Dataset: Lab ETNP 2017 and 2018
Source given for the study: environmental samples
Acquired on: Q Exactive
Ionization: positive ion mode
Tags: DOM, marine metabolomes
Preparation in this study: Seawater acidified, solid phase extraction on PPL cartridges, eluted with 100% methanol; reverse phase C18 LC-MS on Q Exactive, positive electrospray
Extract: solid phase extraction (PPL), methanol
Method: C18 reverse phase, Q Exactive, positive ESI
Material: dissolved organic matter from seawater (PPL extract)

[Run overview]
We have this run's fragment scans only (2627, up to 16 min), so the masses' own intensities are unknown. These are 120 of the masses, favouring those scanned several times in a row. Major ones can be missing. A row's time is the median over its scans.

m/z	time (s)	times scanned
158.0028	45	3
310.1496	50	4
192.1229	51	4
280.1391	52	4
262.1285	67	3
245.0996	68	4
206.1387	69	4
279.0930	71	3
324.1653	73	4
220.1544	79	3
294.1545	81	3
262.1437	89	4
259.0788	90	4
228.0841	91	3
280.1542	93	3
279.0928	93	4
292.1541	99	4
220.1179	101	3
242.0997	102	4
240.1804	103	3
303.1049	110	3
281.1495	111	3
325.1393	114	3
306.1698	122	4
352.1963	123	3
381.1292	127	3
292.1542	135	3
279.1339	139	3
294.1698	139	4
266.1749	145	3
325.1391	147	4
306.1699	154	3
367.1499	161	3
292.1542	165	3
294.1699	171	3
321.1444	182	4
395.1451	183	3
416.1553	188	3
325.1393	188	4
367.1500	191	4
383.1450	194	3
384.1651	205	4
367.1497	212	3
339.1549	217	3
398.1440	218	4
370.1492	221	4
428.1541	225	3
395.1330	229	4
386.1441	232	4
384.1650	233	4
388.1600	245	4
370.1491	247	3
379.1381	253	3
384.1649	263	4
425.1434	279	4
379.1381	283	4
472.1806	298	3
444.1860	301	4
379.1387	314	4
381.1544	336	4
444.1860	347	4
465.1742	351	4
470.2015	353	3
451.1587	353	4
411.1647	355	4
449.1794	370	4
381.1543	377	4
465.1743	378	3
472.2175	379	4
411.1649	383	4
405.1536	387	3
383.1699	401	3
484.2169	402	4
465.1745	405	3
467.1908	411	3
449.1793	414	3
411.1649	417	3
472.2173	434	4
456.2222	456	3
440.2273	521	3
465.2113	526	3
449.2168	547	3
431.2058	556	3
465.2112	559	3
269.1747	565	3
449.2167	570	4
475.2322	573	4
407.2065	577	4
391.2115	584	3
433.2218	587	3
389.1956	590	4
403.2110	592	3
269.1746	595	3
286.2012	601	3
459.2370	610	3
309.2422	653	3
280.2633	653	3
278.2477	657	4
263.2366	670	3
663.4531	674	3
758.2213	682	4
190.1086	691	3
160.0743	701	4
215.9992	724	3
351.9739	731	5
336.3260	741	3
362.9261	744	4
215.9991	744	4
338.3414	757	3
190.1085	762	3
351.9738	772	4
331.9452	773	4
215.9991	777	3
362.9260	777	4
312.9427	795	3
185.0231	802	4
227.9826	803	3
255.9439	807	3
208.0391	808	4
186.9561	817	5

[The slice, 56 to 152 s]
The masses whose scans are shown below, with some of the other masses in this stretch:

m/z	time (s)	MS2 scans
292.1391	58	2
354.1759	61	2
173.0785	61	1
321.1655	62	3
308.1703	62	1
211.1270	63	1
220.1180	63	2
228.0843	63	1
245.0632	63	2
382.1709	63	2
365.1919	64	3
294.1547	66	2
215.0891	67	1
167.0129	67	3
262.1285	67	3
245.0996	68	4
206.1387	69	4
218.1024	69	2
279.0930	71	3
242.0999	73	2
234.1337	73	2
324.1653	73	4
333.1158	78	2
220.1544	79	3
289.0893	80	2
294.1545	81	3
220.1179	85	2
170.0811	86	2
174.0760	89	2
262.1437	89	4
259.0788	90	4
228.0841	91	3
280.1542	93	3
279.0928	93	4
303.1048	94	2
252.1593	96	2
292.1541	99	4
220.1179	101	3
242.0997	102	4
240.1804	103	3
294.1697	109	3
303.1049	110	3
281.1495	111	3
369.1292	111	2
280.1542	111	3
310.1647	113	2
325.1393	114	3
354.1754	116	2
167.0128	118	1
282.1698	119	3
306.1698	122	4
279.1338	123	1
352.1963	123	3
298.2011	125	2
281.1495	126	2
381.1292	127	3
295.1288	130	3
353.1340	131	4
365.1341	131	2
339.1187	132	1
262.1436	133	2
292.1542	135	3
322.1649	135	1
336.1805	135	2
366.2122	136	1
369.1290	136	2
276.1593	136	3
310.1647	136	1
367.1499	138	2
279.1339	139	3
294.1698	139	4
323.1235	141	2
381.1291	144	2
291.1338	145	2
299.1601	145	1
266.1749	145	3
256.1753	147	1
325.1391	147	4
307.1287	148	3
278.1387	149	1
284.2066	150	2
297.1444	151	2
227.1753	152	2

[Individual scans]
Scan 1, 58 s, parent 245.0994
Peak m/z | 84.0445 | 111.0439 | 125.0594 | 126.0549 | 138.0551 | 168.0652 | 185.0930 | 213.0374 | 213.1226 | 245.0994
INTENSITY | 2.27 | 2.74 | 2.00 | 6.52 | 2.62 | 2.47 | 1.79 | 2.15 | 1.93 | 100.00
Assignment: Best ion formula, uncertain: C9H18NaO6+. A better scan would help confirm this.

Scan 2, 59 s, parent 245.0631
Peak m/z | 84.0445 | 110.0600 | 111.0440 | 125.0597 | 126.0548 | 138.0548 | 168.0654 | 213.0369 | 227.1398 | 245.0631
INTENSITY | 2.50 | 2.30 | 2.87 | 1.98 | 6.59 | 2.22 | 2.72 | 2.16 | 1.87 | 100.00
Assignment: Neutral losses: CH4O to 213.0369. By mass alone: 168.0654 C8H10NO3+, 138.0548 C7H8NO2+, 126.0548 C6H8NO2+, 110.0600 C6H8NO+, 84.0445 C4H6NO+. No formula scored well. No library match.

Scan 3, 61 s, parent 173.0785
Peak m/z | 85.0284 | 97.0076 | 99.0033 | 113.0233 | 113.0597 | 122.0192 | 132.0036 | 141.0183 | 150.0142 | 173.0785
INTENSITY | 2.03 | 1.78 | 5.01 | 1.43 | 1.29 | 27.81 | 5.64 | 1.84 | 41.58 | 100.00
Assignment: Best ion formula, uncertain: C6H14NaO4+.

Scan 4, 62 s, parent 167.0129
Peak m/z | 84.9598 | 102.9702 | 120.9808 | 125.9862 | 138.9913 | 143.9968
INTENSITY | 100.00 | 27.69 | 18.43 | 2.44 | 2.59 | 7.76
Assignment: Reads as inorganic or metal-containing ion. (p = 0.80)

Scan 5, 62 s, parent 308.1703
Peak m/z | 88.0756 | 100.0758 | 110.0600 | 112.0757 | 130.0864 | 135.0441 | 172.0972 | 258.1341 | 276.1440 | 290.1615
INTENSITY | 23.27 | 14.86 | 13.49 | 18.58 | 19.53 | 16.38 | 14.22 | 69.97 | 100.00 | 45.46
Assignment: Best ion formula, uncertain: C13H26NO7+. (p = 0.52).
Peaks: 276.1440: C12H22NO6+ (loss of CH4O); 258.1341: C12H20NO5+; 172.0972: C8H14NO3+ (loss of C5H12O4); 135.0441: C8H7O2+; 130.0864: C6H12NO2+ (loss of C7H14O5); 112.0757: C6H10NO+ (loss of C7H16O6); 110.0600: C6H8NO+; 100.0758: C5H10NO+; 88.0756: C4H10NO+

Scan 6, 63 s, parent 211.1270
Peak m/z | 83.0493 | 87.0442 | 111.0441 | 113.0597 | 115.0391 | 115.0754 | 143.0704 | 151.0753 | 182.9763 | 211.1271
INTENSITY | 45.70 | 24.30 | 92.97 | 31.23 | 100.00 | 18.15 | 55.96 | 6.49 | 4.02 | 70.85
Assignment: No formula scored well. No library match.

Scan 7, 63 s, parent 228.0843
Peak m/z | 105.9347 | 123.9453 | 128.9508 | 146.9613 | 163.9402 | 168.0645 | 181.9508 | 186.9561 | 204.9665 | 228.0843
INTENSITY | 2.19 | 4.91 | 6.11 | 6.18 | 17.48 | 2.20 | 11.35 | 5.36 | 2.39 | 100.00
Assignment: Best ion formula, uncertain: C8H15NNaO5+. This ion alone may not settle the call.

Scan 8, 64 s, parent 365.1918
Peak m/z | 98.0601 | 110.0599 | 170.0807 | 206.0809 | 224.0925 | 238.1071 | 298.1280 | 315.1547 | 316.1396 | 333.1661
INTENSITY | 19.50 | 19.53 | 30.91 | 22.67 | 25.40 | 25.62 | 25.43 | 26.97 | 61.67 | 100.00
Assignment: Best ion formula, uncertain: C15H29N2O8+. (p = 0.64).
Peaks: 333.1661: C14H25N2O7+ (loss of CH4O); 316.1396: C14H22NO7+; 315.1547: C14H23N2O6+; 298.1280: C14H20NO6+; 238.1071: C12H16NO4+; 170.0807: C8H12NO3+ (loss of C7H17NO5); 110.0599: C6H8NO+; 98.0601: C5H8NO+

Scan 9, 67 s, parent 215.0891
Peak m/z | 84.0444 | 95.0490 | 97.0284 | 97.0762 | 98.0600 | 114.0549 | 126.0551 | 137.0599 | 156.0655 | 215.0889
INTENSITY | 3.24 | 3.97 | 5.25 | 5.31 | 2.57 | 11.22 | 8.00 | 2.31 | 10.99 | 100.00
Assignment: Best ion formula, uncertain: C8H16NaO5+. A better scan would help confirm this.

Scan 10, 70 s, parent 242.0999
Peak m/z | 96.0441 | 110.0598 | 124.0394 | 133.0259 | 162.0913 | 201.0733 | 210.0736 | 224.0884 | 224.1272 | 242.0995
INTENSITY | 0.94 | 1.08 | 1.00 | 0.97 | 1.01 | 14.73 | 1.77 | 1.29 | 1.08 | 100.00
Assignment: Best ion formula, uncertain: C9H17NNaO5+. A better scan would help confirm this. (p = 0.75).
Peaks: 242.0995: C9H17NNaO5+ precursor; 224.0884: C9H15NNaO4+ (loss of H2O); 210.0736: C8H13NNaO4+ (loss of CH4O); 201.0733: C7H14NaO5+ (loss of C2H3N); 124.0394: C6H6NO2+; 110.0598: C6H8NO+; 96.0441: C5H6NO+

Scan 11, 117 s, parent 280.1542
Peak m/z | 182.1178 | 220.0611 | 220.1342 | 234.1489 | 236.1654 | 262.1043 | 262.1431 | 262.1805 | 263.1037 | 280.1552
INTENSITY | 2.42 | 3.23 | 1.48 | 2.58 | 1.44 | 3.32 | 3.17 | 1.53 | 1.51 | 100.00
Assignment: Ion formula C15H22NO4+; adduct and structure open. (p = 0.94).
Peaks: 280.1552: C15H22NO4+ precursor; 262.1431: C15H20NO3+ (loss of H2O); 236.1654: C14H22NO2+ (loss of CO2); 234.1489: C14H20NO2+ (loss of CH2O2); 220.1342: C13H18NO2+ (loss of C2H4O2); 182.1178: C10H16NO2+ (loss of C5H6O2)

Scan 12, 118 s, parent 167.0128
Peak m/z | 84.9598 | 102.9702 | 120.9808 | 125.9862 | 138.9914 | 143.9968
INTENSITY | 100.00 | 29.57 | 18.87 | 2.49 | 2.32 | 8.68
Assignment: Reads as inorganic or metal-containing ion. (p = 0.80)

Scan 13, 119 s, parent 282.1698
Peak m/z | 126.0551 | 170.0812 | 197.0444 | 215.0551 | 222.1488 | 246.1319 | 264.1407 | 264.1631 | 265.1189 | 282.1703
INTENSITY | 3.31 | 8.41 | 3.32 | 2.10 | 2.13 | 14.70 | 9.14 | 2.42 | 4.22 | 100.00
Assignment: Best ion formula, uncertain: C15H24NO4+.

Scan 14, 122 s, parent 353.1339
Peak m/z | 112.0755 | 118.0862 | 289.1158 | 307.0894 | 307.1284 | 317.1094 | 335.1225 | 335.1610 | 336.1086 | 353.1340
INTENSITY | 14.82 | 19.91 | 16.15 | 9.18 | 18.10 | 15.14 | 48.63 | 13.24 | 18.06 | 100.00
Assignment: Best ion formula, uncertain: C16H21N2O7+. A better scan would help confirm this. (p = 0.87).
Peaks: 353.1340: C16H21N2O7+ precursor; 336.1086: C16H18NO7+ (loss of NH3); 307.1284: C15H19N2O5+ (loss of CH2O2); 289.1158: C12H19NO7+•; 118.0862: C5H12NO2+; 112.0755: C6H10NO+

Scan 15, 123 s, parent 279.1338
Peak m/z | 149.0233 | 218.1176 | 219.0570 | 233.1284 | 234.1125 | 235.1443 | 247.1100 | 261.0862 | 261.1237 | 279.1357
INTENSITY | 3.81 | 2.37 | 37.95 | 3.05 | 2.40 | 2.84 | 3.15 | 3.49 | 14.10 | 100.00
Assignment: Neutral losses: H2O to 261.1237. No formula scored well. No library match.

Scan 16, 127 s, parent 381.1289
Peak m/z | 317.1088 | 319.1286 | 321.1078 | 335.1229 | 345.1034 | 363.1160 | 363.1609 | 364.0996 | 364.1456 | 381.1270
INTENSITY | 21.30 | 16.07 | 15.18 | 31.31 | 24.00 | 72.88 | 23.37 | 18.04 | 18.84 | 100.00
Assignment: Best ion formula, uncertain: C17H21N2O8+. A better scan would help confirm this.

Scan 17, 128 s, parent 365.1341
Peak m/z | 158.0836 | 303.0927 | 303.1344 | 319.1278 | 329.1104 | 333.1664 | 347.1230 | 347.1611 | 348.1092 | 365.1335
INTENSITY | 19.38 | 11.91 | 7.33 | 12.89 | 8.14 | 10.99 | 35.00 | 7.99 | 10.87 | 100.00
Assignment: Ion formula C17H21N2O7+; adduct and structure open. (p = 0.97).
Peaks: 365.1335: C17H21N2O7+ precursor; 347.1230: C17H19N2O6+ (loss of H2O); 319.1278: C16H19N2O5+ (loss of CH2O2); 303.1344: C16H19N2O4+ (loss of CH2O3); 158.0836: C10H10N2+•

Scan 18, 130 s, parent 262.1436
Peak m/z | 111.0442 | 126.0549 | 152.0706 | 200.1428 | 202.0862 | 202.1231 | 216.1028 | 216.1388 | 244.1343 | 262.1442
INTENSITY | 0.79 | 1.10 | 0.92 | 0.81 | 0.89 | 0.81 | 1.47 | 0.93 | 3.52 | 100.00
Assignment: C15H20NO3+; most likely C15H19NO3 as [M+H]+. No structure assigned. (p = 0.83).
Peaks: 262.1442: C15H20NO3+ precursor; 216.1388: C14H18NO+ (loss of CH2O2); 216.1028: C13H14NO2+ (loss of C2H6O); 202.1231: C13H16NO+ (loss of C2H4O2); 202.0862: C12H12NO2+ (loss of C3H8O); 200.1428: C14H18N+ (loss of CH2O3); 152.0706: C8H10NO2+ (loss of C7H10O); 126.0549: C6H8NO2+ (loss of C9H12O); 111.0442: C6H7O2+ (loss of C9H13NO)
Possible structures for C15H19NO3 [M+H]+ (probability): O=C1C=C2C(CCN3C(=O)CC4CCCCC243)CO1 0.32; CC1=C2CC34OC3(C)CC3NC34C(C)CC2OC1=O 0.09; other 0.59

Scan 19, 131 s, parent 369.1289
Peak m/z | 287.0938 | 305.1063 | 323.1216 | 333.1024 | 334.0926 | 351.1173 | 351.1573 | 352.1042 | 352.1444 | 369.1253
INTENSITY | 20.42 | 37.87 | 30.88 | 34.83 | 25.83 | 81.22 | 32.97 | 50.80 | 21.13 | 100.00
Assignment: Ion formula C16H21N2O8+; adduct and structure open. A better scan would help confirm this.

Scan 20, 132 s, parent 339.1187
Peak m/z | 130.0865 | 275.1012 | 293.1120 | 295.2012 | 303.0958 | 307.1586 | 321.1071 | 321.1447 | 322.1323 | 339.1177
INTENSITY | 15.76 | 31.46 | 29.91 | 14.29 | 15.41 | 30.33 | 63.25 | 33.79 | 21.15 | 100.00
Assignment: Best ion formula, uncertain: C15H19N2O7+. (p = 0.65).
Peaks: 339.1177: C15H19N2O7+ precursor; 321.1071: C15H17N2O6+ (loss of H2O); 130.0865: C6H12NO2+

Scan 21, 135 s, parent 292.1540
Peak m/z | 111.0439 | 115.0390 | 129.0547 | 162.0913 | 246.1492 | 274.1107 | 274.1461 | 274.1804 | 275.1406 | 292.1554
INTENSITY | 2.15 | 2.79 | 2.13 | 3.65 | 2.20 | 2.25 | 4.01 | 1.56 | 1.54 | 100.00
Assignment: C16H22NO4+; most likely C16H21NO4 as [M+H]+. No structure assigned. (p = 0.78).
Peaks: 292.1554: C16H22NO4+ precursor; 246.1492: C15H20NO2+ (loss of CH2O2); 162.0913: C10H12NO+ (loss of C6H10O3); 129.0547: C6H9O3+ (loss of C10H13NO); 115.0390: C5H7O3+ (loss of C11H15NO); 111.0439: C6H7O2+ (loss of C10H15NO2)
Possible structures for C16H21NO4 [M+H]+ (probability): 4-cyano-4-(3,4-dimethoxyphenyl)-5-methylhexanoic acid, COc1ccc(C(C#N)(CCC(=O)O)C(C)C)cc1OC 0.13; CC1(C(=O)O)CCC(C(=O)Nc2ccccc2O)C1(C)C 0.03; other 0.84

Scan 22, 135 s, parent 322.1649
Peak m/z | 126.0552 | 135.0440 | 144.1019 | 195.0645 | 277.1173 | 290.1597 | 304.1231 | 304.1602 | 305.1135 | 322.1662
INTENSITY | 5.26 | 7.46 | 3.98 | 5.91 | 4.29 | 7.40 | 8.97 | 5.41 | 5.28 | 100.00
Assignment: C17H24NO5+; most likely C17H23NO5 as [M+H]+. No structure assigned. A better scan would help confirm this. (p = 0.75).
Peaks: 322.1662: C17H24NO5+ precursor; 195.0645: C10H11O4+ (loss of C7H13NO); 144.1019: C7H14NO2+ (loss of C10H10O3); 135.0440: C8H7O2+ (loss of C9H17NO3); 126.0552: C6H8NO2+ (loss of C11H16O3)

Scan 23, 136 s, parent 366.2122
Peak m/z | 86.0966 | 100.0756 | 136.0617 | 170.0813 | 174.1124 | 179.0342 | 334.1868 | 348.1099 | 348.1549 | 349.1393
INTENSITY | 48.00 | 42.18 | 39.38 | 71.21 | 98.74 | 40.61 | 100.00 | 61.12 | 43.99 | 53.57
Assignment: C16H32NO8+; most likely C16H31NO8 as [M+H]+. No structure assigned. A better scan would help confirm this. (p = 0.84).
Peaks: 334.1868: C15H28NO7+ (loss of CH4O); 179.0342: C9H7O4+; 174.1124: C8H16NO3+ (loss of C8H16O5); 170.0813: C8H12NO3+; 100.0756: C5H10NO+; 86.0966: C5H12N+

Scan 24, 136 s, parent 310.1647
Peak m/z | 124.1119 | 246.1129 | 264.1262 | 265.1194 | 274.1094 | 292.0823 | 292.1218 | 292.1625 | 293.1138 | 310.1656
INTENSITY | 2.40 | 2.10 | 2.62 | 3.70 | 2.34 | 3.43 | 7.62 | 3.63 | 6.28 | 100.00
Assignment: Ion formula C16H24NO5+; adduct and structure open. This ion alone may not settle the call.

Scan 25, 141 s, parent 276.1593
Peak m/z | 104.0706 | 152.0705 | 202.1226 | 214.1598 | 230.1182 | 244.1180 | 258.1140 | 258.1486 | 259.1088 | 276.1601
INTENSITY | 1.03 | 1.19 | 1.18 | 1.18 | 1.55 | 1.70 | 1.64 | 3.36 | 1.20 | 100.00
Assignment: C16H22NO3+; most likely C16H21NO3 as [M+H]+. No structure assigned. (p = 0.82).
Peaks: 276.1601: C16H22NO3+ precursor; 258.1486: C16H20NO2+ (loss of H2O); 230.1182: C14H16NO2+ (loss of C2H6O); 214.1598: C15H20N+ (loss of CH2O3); 202.1226: C13H16NO+ (loss of C3H6O2); 152.0705: C8H10NO2+ (loss of C8H12O); 104.0706: C4H10NO2+ (loss of C12H12O)
Possible structures for C16H21NO3 [M+H]+ (probability): Annotine, CC12CC34C5CCCN3CC=CC4(O)C1CC5OC2=O 0.20; other 0.80

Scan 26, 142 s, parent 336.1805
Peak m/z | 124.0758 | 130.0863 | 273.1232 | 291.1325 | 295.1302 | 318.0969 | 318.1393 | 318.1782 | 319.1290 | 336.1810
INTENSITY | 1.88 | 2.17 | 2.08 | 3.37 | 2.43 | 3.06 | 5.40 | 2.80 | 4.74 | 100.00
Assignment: Best ion formula, uncertain: C18H26NO5+.

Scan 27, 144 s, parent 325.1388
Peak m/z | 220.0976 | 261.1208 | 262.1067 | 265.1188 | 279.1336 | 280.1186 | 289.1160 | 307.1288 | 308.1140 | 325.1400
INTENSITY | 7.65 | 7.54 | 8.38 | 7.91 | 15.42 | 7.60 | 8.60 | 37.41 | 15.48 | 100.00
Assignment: Ion formula C15H21N2O6+; adduct and structure open. (p = 0.99).
Peaks: 325.1400: C15H21N2O6+ precursor; 307.1288: C15H19N2O5+ (loss of H2O); 280.1186: C14H18NO5+ (loss of CH3NO); 279.1336: C14H19N2O4+ (loss of CH2O2); 265.1188: C13H17N2O4+ (loss of C2H4O2); 262.1067: C14H16NO4+ (loss of CH5NO2); 220.0976: C12H14NO3+ (loss of C3H7NO3)

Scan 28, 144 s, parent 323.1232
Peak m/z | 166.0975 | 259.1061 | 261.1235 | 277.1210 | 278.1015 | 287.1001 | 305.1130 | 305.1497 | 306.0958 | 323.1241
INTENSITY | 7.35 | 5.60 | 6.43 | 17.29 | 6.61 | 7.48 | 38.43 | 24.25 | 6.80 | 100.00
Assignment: Ion formula C15H19N2O6+; adduct and structure open. (p = 0.99).
Peaks: 323.1241: C15H19N2O6+ precursor; 305.1130: C15H17N2O5+ (loss of H2O); 278.1015: C14H16NO5+ (loss of CH3NO); 261.1235: C14H17N2O3+ (loss of CH2O3)

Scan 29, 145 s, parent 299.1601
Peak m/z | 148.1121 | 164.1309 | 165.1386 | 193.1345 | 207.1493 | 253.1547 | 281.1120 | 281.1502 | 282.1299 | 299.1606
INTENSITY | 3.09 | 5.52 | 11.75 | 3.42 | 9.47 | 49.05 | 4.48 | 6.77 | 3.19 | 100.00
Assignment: Ion formula C14H23N2O5+; adduct and structure open. (p = 0.99).
Peaks: 299.1606: C14H23N2O5+ precursor; 281.1502: C14H21N2O4+ (loss of H2O); 253.1547: C13H21N2O3+ (loss of CH2O2); 207.1493: C12H19N2O+ (loss of C2H4O4); 193.1345: C11H17N2O+ (loss of C3H6O4); 165.1386: C10H17N2+ (loss of C4H6O5); 164.1309: C10H16N2+•; 148.1121: C10H14N+ (loss of C4H9NO5)

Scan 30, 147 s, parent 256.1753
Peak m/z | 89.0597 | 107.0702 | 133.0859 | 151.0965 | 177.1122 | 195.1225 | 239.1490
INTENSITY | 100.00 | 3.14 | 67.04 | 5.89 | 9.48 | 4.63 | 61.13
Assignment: pentaethylene glycol, OCCOCCOCCOCCOCCO; C10H22O6, [M+NH4]+. No standard was run. (p = 0.91). Likely class: Organooxygen compounds.
Peaks: 239.1490: C10H23O6+ (loss of NH3); 195.1225: C8H19O5+ (*OCCOCCOCCOCCO); 177.1122: C8H17O4+ (*CCOCCOCCOCCO); 151.0965: C6H15O4+ (*OCCOCCOCCO); 133.0859: C6H13O3+ (*CCOCCOCCO); 89.0597: C4H9O2+ (*CCOCCO)
Possible structures for C10H22O6 [M+NH4]+ (probability): pentaethylene glycol, OCCOCCOCCOCCOCCO 0.91; other 0.09

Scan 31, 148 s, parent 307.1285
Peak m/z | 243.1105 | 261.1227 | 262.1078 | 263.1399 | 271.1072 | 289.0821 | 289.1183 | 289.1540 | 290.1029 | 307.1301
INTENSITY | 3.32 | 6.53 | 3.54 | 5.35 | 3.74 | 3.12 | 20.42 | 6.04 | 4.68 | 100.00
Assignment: Ion formula C15H19N2O5+; adduct and structure open. (p = 1.00).
Peaks: 307.1301: C15H19N2O5+ precursor; 290.1029: C15H16NO5+ (loss of NH3); 289.1183: C15H17N2O4+ (loss of H2O); 271.1072: C15H15N2O3+ (loss of 2 H2O); 263.1399: C14H19N2O3+ (loss of CO2); 262.1078: C14H16NO4+ (loss of CH3NO); 261.1227: C14H17N2O3+ (loss of CH2O2); 243.1105: C11H17NO5+•

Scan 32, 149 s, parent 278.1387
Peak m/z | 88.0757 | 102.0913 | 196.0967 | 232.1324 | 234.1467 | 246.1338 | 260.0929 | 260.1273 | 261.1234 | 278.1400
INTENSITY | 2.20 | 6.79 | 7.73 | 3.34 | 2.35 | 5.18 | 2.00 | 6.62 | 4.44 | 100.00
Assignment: Ion formula C15H20NO4+; adduct and structure open. (p = 1.00).
Peaks: 278.1400: C15H20NO4+ precursor; 260.1273: C15H18NO3+ (loss of H2O); 232.1324: C14H18NO2+ (loss of CH2O2); 196.0967: C10H14NO3+ (loss of C5H6O); 102.0913: C5H12NO+ (loss of C10H8O3); 88.0757: C4H10NO+ (loss of C11H10O3)

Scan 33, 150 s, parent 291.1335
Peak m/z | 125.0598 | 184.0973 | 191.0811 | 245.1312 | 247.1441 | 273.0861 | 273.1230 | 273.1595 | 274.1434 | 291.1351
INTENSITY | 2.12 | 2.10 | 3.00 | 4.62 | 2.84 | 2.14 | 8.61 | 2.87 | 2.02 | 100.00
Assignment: Ion formula C15H19N2O4+; adduct and structure open. (p = 0.99).
Peaks: 291.1351: C15H19N2O4+ precursor; 273.1230: C15H17N2O3+ (loss of H2O); 247.1441: C14H19N2O2+ (loss of CO2); 191.0811: C10H11N2O2+ (loss of C5H8O2); 184.0973: C9H14NO3+ (loss of C6H5NO); 125.0598: C7H9O2+ (loss of C8H10N2O2)

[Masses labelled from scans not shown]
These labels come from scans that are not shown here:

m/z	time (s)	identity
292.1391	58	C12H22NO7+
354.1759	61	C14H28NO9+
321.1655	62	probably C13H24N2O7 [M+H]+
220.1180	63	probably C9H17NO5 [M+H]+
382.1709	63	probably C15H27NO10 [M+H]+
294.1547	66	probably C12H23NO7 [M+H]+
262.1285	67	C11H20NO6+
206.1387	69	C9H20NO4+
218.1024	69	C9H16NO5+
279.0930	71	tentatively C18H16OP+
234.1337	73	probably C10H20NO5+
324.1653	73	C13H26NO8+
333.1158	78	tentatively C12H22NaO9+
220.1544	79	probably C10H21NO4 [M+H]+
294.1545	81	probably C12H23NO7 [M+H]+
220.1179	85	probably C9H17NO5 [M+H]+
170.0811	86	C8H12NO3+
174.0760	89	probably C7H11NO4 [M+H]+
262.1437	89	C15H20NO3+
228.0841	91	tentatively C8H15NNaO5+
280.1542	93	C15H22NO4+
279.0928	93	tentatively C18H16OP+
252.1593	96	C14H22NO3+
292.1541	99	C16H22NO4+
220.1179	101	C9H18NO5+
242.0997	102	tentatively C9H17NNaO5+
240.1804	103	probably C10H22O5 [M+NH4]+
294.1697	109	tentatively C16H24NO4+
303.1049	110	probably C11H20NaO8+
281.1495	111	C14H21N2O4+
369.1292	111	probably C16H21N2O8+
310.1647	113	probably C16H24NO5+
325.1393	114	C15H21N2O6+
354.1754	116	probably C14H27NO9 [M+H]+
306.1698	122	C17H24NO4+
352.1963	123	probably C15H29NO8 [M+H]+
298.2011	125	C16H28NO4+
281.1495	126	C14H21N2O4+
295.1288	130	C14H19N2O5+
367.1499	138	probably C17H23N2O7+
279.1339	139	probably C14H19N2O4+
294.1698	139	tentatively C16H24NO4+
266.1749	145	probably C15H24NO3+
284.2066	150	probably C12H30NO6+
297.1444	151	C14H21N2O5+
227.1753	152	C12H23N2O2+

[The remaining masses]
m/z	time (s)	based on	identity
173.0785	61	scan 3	tentatively C6H14NaO4+
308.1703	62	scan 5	tentatively C13H26NO7+
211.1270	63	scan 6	not assigned
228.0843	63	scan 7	tentatively C8H15NNaO5+
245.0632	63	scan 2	not assigned
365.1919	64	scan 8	tentatively C15H29N2O8+
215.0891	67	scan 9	tentatively C8H16NaO5+
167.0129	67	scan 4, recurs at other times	probably an inorganic or metal-containing ion (perhaps background, or a peak's tail)
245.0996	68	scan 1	tentatively C9H18NaO6+
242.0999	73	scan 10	tentatively C9H17NNaO5+
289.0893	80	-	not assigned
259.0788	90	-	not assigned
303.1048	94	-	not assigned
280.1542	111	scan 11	C15H22NO4+
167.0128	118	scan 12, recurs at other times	probably an inorganic or metal-containing ion (perhaps background, or a peak's tail)
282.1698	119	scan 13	tentatively C15H24NO4+
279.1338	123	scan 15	not assigned
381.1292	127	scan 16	tentatively C17H21N2O8+
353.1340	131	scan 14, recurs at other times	tentatively C16H21N2O7+ (perhaps background, or a peak's tail)
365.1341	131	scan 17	C17H21N2O7+
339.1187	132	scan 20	tentatively C15H19N2O7+
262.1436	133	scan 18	probably C15H19NO3 [M+H]+
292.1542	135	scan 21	probably C16H21NO4 [M+H]+
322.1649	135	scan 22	probably C17H23NO5 [M+H]+
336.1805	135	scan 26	tentatively C18H26NO5+
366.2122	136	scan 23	probably C16H31NO8 [M+H]+
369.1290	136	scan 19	probably C16H21N2O8+
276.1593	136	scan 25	probably C16H21NO3 [M+H]+
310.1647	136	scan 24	probably C16H24NO5+
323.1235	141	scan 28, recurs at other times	C15H19N2O6+ (perhaps background, or a peak's tail)
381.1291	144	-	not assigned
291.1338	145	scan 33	C15H19N2O4+
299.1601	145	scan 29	C14H23N2O5+
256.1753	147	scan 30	pentaethylene glycol, C10H22O6 [M+NH4]+, usually a lab contaminant
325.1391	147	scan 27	C15H21N2O6+
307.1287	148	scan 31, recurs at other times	C15H19N2O5+ (perhaps background, or a peak's tail)
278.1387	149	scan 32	C15H20NO4+